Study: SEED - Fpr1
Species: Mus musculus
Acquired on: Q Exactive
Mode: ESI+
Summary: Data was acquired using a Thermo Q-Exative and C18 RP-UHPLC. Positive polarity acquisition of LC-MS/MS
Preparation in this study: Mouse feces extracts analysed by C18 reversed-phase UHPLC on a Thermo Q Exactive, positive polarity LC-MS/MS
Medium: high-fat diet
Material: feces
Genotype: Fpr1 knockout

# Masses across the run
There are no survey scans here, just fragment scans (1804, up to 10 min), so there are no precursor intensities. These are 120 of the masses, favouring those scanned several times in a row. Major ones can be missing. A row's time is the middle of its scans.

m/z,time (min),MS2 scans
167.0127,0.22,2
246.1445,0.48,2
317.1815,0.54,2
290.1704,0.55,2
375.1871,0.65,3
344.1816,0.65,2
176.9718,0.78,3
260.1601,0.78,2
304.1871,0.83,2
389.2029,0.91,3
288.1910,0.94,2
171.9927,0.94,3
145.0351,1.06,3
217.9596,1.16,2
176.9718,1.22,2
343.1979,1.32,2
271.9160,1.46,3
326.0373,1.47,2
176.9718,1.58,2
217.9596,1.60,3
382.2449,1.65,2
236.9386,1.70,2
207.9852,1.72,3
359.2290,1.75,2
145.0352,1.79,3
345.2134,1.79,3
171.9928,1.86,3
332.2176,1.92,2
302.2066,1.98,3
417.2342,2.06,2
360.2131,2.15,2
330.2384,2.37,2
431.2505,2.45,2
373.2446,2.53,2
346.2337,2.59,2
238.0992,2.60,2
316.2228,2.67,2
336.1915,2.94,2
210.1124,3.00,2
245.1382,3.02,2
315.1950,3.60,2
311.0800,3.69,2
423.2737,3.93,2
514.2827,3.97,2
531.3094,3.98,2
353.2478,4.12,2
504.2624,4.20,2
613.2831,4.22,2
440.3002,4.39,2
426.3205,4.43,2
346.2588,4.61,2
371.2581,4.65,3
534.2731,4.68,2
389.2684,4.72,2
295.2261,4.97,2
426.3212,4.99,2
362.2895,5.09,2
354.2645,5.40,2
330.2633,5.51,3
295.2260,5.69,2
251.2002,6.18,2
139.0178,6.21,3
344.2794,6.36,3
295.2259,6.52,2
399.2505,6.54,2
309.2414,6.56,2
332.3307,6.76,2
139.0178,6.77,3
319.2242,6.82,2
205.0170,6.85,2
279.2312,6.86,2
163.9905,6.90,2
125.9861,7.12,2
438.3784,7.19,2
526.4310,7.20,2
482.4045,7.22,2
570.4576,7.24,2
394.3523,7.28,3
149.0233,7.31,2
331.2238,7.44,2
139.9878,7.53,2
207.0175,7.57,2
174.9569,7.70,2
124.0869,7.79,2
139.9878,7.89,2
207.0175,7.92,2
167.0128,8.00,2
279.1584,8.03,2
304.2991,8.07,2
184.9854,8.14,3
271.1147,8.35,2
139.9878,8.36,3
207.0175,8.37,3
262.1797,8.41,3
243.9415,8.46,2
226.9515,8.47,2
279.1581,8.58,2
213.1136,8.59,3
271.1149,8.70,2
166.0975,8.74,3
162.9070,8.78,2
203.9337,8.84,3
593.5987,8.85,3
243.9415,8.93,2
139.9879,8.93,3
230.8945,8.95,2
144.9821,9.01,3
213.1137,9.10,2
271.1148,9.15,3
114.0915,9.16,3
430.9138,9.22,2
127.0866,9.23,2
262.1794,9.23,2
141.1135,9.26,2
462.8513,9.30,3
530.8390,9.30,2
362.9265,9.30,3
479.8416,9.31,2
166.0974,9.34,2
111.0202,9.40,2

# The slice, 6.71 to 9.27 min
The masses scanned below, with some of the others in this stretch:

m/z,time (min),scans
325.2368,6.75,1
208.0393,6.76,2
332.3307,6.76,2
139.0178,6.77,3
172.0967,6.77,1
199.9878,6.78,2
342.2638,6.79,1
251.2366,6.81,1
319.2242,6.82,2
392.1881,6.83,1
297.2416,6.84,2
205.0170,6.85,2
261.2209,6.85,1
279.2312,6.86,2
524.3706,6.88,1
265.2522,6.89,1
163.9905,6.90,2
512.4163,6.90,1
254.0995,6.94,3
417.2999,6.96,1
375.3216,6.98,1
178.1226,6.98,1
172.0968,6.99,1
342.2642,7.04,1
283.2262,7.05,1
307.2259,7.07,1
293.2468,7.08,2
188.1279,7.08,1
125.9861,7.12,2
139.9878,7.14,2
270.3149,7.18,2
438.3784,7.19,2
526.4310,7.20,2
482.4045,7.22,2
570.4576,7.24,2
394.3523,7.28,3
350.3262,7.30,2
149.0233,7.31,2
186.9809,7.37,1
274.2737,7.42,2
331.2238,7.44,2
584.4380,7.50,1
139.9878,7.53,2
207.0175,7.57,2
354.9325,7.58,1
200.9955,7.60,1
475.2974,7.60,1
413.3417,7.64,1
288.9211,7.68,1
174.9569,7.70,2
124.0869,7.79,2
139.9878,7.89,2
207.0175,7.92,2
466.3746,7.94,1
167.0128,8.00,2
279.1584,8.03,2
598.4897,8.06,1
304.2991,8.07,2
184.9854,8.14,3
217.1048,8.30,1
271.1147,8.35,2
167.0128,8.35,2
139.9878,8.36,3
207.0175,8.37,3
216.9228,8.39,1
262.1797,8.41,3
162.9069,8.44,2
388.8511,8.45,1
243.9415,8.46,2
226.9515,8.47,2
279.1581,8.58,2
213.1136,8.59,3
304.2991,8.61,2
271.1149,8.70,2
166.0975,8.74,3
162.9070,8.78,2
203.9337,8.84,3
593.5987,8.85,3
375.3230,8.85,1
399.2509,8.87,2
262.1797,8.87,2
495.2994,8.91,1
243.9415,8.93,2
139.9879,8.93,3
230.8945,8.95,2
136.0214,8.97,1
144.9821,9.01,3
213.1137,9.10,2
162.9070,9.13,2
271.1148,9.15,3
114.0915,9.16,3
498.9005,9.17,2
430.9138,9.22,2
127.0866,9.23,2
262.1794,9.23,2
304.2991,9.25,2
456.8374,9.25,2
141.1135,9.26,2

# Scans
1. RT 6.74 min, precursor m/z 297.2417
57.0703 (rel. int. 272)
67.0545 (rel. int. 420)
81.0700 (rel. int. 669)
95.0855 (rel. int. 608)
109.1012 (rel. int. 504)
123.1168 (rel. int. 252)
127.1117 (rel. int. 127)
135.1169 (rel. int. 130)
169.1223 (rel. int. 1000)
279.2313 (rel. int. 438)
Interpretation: Composition C18H33O3+; not identified further. (p = 1.00).
Annotated peaks:
279.2313 = C18H31O2+ (H2O lost)
169.1223 = C10H17O2+ (C8H16O lost)
135.1169 = C10H15+ (C8H18O3 lost)
127.1117 = C8H15O+ (C10H18O2 lost)
123.1168 = C9H15+ (C9H18O3 lost)
109.1012 = C8H13+ (C10H20O3 lost)
95.0855 = C7H11+
81.0700 = C6H9+
67.0545 = C5H7+
57.0703 = C4H9+

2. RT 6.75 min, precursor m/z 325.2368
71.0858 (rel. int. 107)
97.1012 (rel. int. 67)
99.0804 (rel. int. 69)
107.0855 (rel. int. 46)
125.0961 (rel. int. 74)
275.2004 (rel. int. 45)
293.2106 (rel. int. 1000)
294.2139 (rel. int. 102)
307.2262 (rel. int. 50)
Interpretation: Tentatively the lipid FA 18:3;O2 methyl ester (C19H32O4, [M+H]+). (p = 0.67).
Annotated peaks:
307.2262 = C19H31O3+ (H2O lost)
293.2106 = C18H29O3+ (CH4O lost)
275.2004 = C18H27O2+
125.0961 = C8H13O+
107.0855 = C8H11+
99.0804 = C6H11O+
97.1012 = C7H13+
71.0858 = C5H11+

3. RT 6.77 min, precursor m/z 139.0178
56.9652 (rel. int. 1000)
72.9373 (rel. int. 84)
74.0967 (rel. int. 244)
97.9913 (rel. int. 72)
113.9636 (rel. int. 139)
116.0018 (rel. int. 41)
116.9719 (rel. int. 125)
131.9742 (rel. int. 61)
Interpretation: Likely inorganic or metal-containing ion. (p = 0.80)

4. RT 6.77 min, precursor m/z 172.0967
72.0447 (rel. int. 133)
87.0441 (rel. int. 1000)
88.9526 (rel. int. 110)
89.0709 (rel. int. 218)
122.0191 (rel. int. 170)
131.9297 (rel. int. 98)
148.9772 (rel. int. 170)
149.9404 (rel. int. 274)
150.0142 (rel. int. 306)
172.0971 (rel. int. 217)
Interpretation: Best ion formula, uncertain: C8H14NO3+.

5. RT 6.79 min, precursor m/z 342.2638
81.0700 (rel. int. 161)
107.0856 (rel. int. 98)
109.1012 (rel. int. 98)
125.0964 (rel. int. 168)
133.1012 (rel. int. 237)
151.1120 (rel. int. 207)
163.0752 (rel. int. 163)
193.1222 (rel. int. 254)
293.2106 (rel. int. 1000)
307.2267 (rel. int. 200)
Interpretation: Elutes with scan 2, and the two masses fit one molecule, C19H32O4, as [M+H]+ there and [M+NH4]+ here. Tentatively the lipid FA 18:3;O2 methyl ester (C19H32O4, [M+NH4]+). (p = 0.50).
Annotated peaks:
307.2267 = C19H31O3+ (H2O + NH3 lost)
293.2106 = C18H29O3+
163.0752 = C10H11O2+
151.1120 = C10H15O+ (C9H21NO3 lost)
133.1012 = C10H13+
125.0964 = C8H13O+
109.1012 = C8H13+
107.0856 = C8H11+
81.0700 = C6H9+

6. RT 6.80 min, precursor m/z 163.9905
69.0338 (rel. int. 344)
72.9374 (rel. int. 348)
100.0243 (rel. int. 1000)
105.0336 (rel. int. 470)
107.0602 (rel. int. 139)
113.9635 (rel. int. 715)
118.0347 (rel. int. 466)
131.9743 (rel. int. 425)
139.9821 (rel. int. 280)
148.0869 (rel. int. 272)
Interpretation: Reads as iron adduct ion (FeC5H6N3+). (p = 0.88)

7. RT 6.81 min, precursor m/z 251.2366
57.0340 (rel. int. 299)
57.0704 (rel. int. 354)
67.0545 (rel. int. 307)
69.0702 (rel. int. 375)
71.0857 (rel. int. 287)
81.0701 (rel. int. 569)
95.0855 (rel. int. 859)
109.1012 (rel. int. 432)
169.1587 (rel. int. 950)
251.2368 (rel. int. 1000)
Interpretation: Composition C17H31O+; not identified further. (p = 1.00). Likely class: Organooxygen compounds.
Annotated peaks:
251.2368 = C17H31O+ precursor
169.1587 = C11H21O+ (C6H10 lost)
109.1012 = C8H13+ (C9H18O lost)
95.0855 = C7H11+ (C10H20O lost)
81.0701 = C6H9+ (C11H22O lost)
71.0857 = C5H11+ (C12H20O lost)
69.0702 = C5H9+ (C12H22O lost)
67.0545 = C5H7+ (C12H24O lost)
57.0704 = C4H9+ (C13H22O lost)
57.0340 = C3H5O+ (C14H26 lost)

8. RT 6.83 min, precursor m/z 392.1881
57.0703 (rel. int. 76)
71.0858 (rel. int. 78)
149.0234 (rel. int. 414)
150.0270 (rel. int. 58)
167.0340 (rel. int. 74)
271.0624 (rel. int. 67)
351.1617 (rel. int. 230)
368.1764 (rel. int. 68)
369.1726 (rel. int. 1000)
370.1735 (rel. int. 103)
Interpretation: Small ions: 71.0858 C5H11+, 57.0703 C4H9+. No formula scored well. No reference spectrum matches.

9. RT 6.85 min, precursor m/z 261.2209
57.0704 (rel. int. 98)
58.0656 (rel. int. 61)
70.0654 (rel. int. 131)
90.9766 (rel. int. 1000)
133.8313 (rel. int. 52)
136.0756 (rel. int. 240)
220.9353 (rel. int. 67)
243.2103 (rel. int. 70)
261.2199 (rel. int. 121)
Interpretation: Small ions: 58.0656 C3H8N+, 57.0704 C4H9+. No formula scored well. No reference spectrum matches.

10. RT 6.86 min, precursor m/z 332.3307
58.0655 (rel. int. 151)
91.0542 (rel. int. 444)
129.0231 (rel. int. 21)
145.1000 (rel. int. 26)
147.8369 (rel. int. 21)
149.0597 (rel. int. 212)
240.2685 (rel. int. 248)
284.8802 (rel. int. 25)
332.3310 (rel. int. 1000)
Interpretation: Likely Benzyl-dimethyl-tetradecylammonium, CCCCCCCCCCCCCC[N+](C)(C)Cc1ccccc1 or a close isomer (C23H42N, [M]+). (p = 0.75). Likely class: Benzene and substituted derivatives.
Annotated peaks:
332.3310 = C23H42N+ precursor
240.2685 = C16H34N+ (C7H8 lost)
91.0542 = C7H7+
58.0655 = C3H8N+

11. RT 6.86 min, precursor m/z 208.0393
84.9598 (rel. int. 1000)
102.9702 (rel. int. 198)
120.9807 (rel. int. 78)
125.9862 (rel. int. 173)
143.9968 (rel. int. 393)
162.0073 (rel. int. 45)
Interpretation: Reads as calcium adduct ion (CaC7H10N3O2+). (p = 0.80)

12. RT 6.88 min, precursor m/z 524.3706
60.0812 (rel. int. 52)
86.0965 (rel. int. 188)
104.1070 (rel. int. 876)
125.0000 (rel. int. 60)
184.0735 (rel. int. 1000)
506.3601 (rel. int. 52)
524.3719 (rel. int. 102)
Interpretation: Fragments are those of a lysophosphatidylcholine. Mass fits LPC 18:0, C26H54NO7P, as [M+H]+.
Annotated peaks:
524.3719 = C26H55NO7P+ precursor
506.3601 = C26H53NO6P+ (H2O lost)
184.0735 = C5H15NO4P+
125.0000 = C2H6O4P+
104.1070 = C5H14NO+
86.0965 = C5H12N+
60.0812 = C3H10N+

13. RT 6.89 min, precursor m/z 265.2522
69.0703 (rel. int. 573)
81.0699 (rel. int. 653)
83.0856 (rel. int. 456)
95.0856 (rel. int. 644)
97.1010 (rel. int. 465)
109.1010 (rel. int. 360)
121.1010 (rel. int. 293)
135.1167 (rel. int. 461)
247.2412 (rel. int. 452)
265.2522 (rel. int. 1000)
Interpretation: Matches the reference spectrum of FA 18:1: C18H34O2, ion [M+H-H2O]+. Class: fatty acid.
Annotated peaks:
265.2522 = C18H33O+ precursor
247.2412 = C18H31+ (H2O lost)
135.1167 = C10H15+ (C8H18O lost)
121.1010 = C9H13+ (C9H20O lost)
109.1010 = C8H13+ (C10H20O lost)
97.1010 = C7H13+ (C11H20O lost)
95.0856 = C7H11+ (C11H22O lost)
83.0856 = C6H11+ (C12H22O lost)
81.0699 = C6H9+ (C12H24O lost)
69.0703 = C5H9+ (C13H24O lost)

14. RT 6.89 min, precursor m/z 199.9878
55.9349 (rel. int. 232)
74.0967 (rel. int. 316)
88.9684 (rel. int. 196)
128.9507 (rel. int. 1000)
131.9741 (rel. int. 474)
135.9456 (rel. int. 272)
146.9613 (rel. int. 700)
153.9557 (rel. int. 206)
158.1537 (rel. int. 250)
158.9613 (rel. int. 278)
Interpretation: Likely inorganic or metal-containing ion. (p = 0.80)

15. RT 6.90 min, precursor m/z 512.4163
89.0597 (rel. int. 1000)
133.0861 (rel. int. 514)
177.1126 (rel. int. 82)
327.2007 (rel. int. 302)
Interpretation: Likely formula C26H54O8 ([M+NH4]+, ion C26H58NO8+). (p = 0.96). Likely class: Organooxygen compounds.
Annotated peaks:
327.2007 = C14H31O8+ (C12H27N lost)
177.1126 = C8H17O4+
133.0861 = C6H13O3+
89.0597 = C4H9O2+

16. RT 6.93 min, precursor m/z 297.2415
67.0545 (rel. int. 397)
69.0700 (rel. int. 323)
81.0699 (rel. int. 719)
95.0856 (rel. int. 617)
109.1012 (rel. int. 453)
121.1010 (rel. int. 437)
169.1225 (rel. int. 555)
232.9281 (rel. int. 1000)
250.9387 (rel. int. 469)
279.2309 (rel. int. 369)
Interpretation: Composition C18H33O3+; not identified further. (p = 1.00).
Annotated peaks:
279.2309 = C18H31O2+ (H2O lost)
169.1225 = C10H17O2+ (C8H16O lost)
121.1010 = C9H13+ (C9H20O3 lost)
109.1012 = C8H13+ (C10H20O3 lost)
95.0856 = C7H11+
81.0699 = C6H9+
69.0700 = C5H9+
67.0545 = C5H7+

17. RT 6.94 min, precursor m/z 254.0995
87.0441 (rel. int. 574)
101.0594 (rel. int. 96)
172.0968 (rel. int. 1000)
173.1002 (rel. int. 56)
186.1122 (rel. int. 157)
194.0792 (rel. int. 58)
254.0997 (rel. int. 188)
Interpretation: [M+Na]+ of C10H17NO5; best candidate, uncertain: 2-[acetyl(2-acetyloxyethyl)amino]ethyl acetate, CC(=O)OCCN(CCOC(C)=O)C(C)=O. (p = 0.65). Likely class: Carboxylic acids and derivatives.
Annotated peaks:
254.0997 = C10H17NNaO5+ precursor
194.0792 = C8H13NNaO3+ (C2H4O2 lost)
186.1122 = C9H16NO3+ (CHNaO2 lost)
172.0968 = C8H14NO3+ (C2H3NaO2 lost)
101.0594 = C5H9O2+ (C5H8NNaO3 lost)
87.0441 = C4H7O2+ (C6H10NNaO3 lost)
Ranked candidates for C10H17NO5 [M+Na]+:
2-[acetyl(2-acetyloxyethyl)amino]ethyl acetate, CC(=O)OCCN(CCOC(C)=O)C(C)=O: 0.65
none of these: 0.35

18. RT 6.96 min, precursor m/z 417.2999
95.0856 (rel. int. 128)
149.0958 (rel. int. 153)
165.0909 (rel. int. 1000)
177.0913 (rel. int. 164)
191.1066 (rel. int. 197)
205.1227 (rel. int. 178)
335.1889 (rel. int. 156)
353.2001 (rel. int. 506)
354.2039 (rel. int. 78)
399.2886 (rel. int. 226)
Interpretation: Composition C26H41O4+; not identified further. (p = 0.99).
Annotated peaks:
399.2886 = C26H39O3+ (H2O lost)
205.1227 = C13H17O2+
191.1066 = C12H15O2+
177.0913 = C11H13O2+
165.0909 = C10H13O2+
149.0958 = C10H13O+
95.0856 = C7H11+
Ranked candidates for C26H40O4 [M+H]+:
CC(=CCCC(C)CCCC1(C)CCc2c(C)c(O)c(C)c(C)c2O1)CCC(=O)O (in silico): 0.05
CC(=CCCCCC(C)C(=O)O)CCCC1(C)CCc2c(C)c(O)c(C)c(C)c2O1: 0.03
CCCCCCCC=CC1(C)CCc2c(C)c(OCCCC(=O)O)c(C)c(C)c2O1: 0.03
none of these: 0.89

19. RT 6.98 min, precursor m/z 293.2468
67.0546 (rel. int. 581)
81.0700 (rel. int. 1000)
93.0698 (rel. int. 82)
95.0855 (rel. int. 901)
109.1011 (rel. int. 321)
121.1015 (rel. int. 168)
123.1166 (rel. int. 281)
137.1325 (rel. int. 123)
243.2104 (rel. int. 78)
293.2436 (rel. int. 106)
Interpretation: Tentatively the lipid FA 18:3 methyl ester (C19H32O2, [M+H]+). (p = 0.83).
Annotated peaks:
243.2104 = C18H27+
137.1325 = C10H17+ (C9H16O2 lost)
123.1166 = C9H15+ (C10H18O2 lost)
121.1015 = C9H13+ (C10H20O2 lost)
109.1011 = C8H13+ (C11H20O2 lost)
95.0855 = C7H11+ (C12H22O2 lost)
93.0698 = C7H9+
81.0700 = C6H9+
67.0546 = C5H7+

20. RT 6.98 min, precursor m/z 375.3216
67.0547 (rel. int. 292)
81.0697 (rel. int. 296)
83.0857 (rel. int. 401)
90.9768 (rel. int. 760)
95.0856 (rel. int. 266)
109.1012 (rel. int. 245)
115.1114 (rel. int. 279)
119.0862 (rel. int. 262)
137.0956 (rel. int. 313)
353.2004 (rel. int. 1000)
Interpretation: Small ions: 115.1114 C7H15O+, 109.1012 C8H13+, 95.0856 C7H11+, 83.0857 C6H11+, 81.0697 C6H9+, 67.0547 C5H7+. No formula scored well. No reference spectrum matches.

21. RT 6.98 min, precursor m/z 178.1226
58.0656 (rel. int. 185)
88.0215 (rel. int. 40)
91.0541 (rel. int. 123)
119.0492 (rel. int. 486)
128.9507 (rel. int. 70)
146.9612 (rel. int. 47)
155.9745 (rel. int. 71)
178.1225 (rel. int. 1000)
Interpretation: Composition C11H16NO+; not identified further. This scan alone may not settle the call. (p = 0.98).
Annotated peaks:
178.1225 = C11H16NO+ precursor
119.0492 = C8H7O+ (C3H9N lost)
91.0541 = C7H7+ (C4H9NO lost)
58.0656 = C3H8N+ (C8H8O lost)
Ranked candidates for C11H16NO [M]+:
(2-formylphenyl)methyl-trimethylazanium, C[N+](C)(C)Cc1ccccc1C=O: 0.25
trimethyl(phenacyl)azanium, C[N+](C)(C)CC(=O)c1ccccc1: 0.15
(3-formylphenyl)methyl-trimethylazanium, C[N+](C)(C)Cc1cccc(C=O)c1: 0.09
(4-formylphenyl)methyl-trimethylazanium, C[N+](C)(C)Cc1ccc(C=O)cc1: 0.06
none of these: 0.45

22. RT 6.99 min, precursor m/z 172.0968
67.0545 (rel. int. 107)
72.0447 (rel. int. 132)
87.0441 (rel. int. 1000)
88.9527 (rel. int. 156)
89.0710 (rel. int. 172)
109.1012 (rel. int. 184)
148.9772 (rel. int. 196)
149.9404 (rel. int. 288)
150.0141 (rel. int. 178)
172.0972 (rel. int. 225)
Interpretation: Best ion formula, uncertain: C8H14NO3+. This scan alone may not settle the call.

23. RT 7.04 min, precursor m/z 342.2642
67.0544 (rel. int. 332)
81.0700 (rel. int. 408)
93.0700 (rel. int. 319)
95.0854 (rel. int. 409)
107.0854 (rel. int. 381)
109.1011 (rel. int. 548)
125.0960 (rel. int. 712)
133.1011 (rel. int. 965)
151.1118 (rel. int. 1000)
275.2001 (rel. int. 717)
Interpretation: Composition C19H36NO4+; not identified further. (p = 0.99).
Annotated peaks:
275.2001 = C18H27O2+
151.1118 = C10H15O+ (C9H21NO3 lost)
133.1011 = C10H13+
125.0960 = C8H13O+
109.1011 = C8H13+
107.0854 = C8H11+
95.0854 = C7H11+
93.0700 = C7H9+
81.0700 = C6H9+
67.0544 = C5H7+

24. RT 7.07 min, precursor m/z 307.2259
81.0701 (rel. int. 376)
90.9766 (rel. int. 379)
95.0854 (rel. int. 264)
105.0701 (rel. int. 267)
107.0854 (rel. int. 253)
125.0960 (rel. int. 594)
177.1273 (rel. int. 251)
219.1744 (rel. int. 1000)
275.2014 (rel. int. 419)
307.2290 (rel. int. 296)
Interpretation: Composition C19H31O3+; not identified further. (p = 1.00).
Annotated peaks:
307.2290 = C19H31O3+ precursor
275.2014 = C18H27O2+ (CH4O lost)
219.1744 = C15H23O+ (C4H8O2 lost)
177.1273 = C12H17O+ (C7H14O2 lost)
125.0960 = C8H13O+ (C11H18O2 lost)
107.0854 = C8H11+
105.0701 = C8H9+
95.0854 = C7H11+
81.0701 = C6H9+

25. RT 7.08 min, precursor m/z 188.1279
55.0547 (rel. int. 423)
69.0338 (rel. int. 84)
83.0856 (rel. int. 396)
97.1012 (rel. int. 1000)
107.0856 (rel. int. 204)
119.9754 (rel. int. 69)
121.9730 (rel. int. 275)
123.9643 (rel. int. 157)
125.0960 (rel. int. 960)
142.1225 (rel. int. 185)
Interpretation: Likely formula C9H17NO3 ([M+H]+, ion C9H18NO3+). (p = 0.90).
Annotated peaks:
142.1225 = C8H16NO+ (CH2O2 lost)
125.0960 = C8H13O+ (CH5NO2 lost)
107.0856 = C8H11+
97.1012 = C7H13+ (C2H5NO3 lost)
83.0856 = C6H11+ (C3H7NO3 lost)
69.0338 = C4H5O+ (C5H13NO2 lost)
55.0547 = C4H7+ (C5H11NO3 lost)

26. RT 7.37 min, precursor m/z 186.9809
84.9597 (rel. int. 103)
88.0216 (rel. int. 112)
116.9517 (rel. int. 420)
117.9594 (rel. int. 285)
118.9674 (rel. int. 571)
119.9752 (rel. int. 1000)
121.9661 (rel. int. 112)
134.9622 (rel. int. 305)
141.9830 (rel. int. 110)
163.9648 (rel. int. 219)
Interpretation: Likely inorganic or metal-containing ion. (p = 0.80)

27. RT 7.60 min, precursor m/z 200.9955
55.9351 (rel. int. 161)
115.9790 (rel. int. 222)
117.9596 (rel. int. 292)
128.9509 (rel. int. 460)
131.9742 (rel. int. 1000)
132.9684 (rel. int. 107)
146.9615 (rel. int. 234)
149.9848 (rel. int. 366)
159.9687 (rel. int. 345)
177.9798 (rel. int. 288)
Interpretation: Likely inorganic or metal-containing ion. (p = 0.80)

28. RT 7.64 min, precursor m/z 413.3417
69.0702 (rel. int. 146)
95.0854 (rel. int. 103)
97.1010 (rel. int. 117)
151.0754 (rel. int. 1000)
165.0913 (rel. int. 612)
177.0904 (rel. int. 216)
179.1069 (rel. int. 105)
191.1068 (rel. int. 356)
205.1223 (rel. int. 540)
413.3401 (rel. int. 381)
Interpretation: Tentatively CC(C)=CCCC(C)CCCC(C)=CCCC1(C)CCc2cc(O)c(C)c(C)c2O1 or a related isomer (C28H44O2, [M+H]+). (p = 0.52). Likely class: Prenol lipids.
Annotated peaks:
413.3401 = C28H45O2+ precursor
205.1223 = C13H17O2+
191.1068 = C12H15O2+
179.1069 = C11H15O2+
177.0904 = C11H13O2+
165.0913 = C10H13O2+
151.0754 = C9H11O2+
97.1010 = C7H13+
95.0854 = C7H11+
69.0702 = C5H9+
Ranked candidates for C28H44O2 [M+H]+:
CC(C)=CCCC(C)CCCC(C)=CCCC1(C)CCc2cc(O)c(C)c(C)c2O1: 0.37
CC(=CCCC1(C)CCc2c(C)c(O)cc(C)c2O1)CCC=C(C)CCCC(C)C: 0.20
C=CC(C(C)CCC=C(C)CCCC(C)C)C1(C)CCc2c(C)c(O)cc(C)c2O1: 0.03
none of these: 0.40

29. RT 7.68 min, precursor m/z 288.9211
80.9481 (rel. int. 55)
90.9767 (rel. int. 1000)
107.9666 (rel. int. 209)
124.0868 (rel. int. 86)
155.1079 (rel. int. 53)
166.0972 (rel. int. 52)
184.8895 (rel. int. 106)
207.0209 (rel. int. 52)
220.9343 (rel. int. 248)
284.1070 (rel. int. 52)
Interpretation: Likely inorganic or metal-containing ion. (p = 0.80)

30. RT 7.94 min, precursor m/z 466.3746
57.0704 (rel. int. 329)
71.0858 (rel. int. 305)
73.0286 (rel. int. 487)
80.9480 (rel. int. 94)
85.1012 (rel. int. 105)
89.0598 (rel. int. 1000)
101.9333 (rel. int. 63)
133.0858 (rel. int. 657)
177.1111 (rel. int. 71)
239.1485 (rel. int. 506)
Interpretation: Likely formula C24H48O7 ([M+NH4]+, ion C24H52NO7+). (p = 0.90). Likely class: Carboxylic acids and derivatives.
Annotated peaks:
239.1485 = C10H23O6+
85.1012 = C6H13+
73.0286 = C3H5O2+
71.0858 = C5H11+
57.0704 = C4H9+
Ranked candidates for C24H48O7 [M+NH4]+:
CCCCCCCCCCCCCC(=O)OCCOCCOCCOCCOCCO: 0.07
CCCCCCCCCCCCCOCCOCCOCCOCCOCCOC=O (in silico): 0.07
CCCCCCCCCCCCOCCOCCOCCOCCOCCOC(C)=O: 0.04
none of these: 0.82

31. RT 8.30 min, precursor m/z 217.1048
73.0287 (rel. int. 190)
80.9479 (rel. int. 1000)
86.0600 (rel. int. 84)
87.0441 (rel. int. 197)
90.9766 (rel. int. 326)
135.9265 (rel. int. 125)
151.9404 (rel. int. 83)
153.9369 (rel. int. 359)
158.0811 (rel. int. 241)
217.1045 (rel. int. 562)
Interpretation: Likely inorganic or metal-containing ion. (p = 0.80)

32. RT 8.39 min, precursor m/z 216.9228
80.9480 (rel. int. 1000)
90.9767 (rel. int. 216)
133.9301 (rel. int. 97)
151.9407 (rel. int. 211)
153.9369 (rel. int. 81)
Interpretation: Reads as salt cluster ion (C2O2ClF3Na3+). (p = 0.97)

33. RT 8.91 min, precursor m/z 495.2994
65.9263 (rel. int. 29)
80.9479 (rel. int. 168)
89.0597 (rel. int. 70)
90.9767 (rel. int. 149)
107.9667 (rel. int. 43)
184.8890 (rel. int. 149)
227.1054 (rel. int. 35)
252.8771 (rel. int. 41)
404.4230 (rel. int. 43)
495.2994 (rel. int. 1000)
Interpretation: Best ion formula, uncertain: C29H45NaO3P+. Another ion of the same compound would help confirm this.

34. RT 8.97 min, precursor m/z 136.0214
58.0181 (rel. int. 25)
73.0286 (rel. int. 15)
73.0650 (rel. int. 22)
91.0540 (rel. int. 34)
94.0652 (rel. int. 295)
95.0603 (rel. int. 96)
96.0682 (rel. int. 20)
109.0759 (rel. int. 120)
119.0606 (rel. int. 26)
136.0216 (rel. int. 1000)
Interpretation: No formula scored well. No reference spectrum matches.

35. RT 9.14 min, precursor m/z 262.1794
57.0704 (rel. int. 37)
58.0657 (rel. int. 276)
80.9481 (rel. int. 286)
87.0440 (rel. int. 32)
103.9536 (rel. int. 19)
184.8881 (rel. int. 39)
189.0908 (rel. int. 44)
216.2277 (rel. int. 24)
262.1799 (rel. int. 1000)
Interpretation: Composition C16H24NO2+; not identified further. This scan alone may not settle the call. (p = 0.93).
Annotated peaks:
262.1799 = C16H24NO2+ precursor
189.0908 = C12H13O2+ (C4H11N lost)
87.0440 = C4H7O2+ (C12H17N lost)
58.0657 = C3H8N+
57.0704 = C4H9+

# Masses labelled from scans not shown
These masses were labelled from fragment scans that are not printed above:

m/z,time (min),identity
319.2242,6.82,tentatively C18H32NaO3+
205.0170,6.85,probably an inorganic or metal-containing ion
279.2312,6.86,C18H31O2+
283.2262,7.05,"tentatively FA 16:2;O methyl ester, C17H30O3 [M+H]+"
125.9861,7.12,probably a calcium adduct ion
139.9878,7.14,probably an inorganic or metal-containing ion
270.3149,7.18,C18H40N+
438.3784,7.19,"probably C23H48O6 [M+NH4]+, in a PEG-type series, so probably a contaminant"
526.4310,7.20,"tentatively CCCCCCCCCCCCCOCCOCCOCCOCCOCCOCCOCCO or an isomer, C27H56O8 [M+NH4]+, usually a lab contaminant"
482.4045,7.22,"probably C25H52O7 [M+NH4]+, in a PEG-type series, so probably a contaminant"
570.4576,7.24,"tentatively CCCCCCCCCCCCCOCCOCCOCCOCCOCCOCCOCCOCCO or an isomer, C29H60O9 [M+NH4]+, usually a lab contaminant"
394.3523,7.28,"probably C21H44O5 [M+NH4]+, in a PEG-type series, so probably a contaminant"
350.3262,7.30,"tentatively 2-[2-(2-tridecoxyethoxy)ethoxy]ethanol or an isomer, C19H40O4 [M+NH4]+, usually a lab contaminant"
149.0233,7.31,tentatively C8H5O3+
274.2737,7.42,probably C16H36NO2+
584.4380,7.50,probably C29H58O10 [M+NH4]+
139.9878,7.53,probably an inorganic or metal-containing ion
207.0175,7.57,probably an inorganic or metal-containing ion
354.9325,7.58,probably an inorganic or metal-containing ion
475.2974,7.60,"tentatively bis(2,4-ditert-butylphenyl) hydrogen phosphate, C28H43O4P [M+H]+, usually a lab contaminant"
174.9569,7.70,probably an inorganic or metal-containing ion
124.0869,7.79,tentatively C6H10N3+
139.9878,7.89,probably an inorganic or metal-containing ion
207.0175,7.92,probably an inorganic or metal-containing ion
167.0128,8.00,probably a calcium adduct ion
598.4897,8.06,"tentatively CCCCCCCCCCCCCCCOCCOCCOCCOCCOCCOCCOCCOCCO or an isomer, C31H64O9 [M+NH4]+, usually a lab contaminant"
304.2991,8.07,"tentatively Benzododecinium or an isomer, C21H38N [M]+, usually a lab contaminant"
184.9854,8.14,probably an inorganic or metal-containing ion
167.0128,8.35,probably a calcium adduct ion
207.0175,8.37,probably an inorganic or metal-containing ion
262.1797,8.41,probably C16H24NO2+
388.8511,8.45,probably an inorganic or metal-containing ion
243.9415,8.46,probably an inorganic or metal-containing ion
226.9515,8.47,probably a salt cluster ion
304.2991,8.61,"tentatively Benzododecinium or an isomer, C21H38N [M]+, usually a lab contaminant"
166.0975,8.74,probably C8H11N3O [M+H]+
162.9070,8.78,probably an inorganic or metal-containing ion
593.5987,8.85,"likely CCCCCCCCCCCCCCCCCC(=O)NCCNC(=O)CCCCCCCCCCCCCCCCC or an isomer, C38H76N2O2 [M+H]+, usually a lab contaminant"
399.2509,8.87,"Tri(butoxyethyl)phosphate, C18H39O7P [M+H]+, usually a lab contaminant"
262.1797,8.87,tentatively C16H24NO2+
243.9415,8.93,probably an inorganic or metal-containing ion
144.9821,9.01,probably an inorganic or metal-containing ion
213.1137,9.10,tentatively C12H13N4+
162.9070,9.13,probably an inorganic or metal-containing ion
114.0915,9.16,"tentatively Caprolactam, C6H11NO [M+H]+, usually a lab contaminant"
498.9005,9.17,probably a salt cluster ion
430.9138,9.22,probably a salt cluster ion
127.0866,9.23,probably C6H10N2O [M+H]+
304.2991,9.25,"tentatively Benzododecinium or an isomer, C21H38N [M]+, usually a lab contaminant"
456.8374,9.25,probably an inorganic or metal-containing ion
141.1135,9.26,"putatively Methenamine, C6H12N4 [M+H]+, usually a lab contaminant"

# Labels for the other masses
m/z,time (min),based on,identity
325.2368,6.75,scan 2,"tentatively FA 18:3;O2 methyl ester, C19H32O4 [M+H]+"
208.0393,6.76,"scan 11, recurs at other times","probably a calcium adduct ion (perhaps background, or a peak's tail)"
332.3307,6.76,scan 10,"likely Benzyl-dimethyl-tetradecylammonium or an isomer, C23H42N [M]+, usually a lab contaminant"
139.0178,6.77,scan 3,probably an inorganic or metal-containing ion
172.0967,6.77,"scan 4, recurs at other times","tentatively C8H14NO3+ (perhaps background, or a peak's tail)"
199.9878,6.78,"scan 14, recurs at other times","probably an inorganic or metal-containing ion (perhaps background, or a peak's tail)"
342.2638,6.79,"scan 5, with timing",probably [M+NH4]+ of the molecule that gives 325.2368 (tentatively FA 18:3;O2 methyl ester)
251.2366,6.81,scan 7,C17H31O+
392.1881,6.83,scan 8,unassigned
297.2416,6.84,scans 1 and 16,C18H33O3+
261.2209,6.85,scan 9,unassigned
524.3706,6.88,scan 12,"LPC 18:0, C26H54NO7P [M+H]+"
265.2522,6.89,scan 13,"putatively FA 18:1, C18H34O2 [M+H-H2O]+"
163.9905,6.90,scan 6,probably an iron adduct ion
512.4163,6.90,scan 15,"probably C26H54O8 [M+NH4]+, in a PEG-type series, so probably a contaminant"
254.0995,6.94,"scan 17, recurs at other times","tentatively 2-[acetyl(2-acetyloxyethyl)amino]ethyl acetate, C10H17NO5 [M+Na]+, usually a lab contaminant (perhaps background, or a peak's tail)"
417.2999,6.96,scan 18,C26H41O4+
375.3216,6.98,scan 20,unassigned
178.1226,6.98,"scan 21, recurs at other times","probably C11H16NO+ (perhaps background, or a peak's tail)"
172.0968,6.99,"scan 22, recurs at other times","tentatively C8H14NO3+ (perhaps background, or a peak's tail)"
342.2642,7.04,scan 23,C19H36NO4+
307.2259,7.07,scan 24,C19H31O3+
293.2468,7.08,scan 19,"tentatively FA 18:3 methyl ester, C19H32O2 [M+H]+"
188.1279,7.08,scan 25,probably C9H17NO3 [M+H]+
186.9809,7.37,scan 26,probably an inorganic or metal-containing ion
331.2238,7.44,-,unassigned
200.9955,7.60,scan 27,probably an inorganic or metal-containing ion
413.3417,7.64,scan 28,"tentatively CC(C)=CCCC(C)CCCC(C)=CCCC1(C)CCc2cc(O)c(C)c(C)c2O1 or an isomer, C28H44O2 [M+H]+"
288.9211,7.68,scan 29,probably an inorganic or metal-containing ion
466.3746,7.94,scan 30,probably C24H48O7 [M+NH4]+
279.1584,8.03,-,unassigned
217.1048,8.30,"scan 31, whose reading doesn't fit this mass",unassigned
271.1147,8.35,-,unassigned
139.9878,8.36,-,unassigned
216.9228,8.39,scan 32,probably a salt cluster ion
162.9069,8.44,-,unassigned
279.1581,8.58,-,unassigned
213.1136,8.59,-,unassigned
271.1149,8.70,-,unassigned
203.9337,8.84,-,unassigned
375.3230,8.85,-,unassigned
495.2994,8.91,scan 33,tentatively C29H45NaO3P+
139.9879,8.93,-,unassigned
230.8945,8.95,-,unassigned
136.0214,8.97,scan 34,unassigned
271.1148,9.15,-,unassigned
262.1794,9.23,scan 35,probably C16H24NO2+

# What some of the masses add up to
- At 6.75 min, 2 masses probably come from one molecule, tentatively FA 18:3;O2 methyl ester (C19H32O4): 325.2368 [M+H]+ and 342.2638 [M+NH4]+.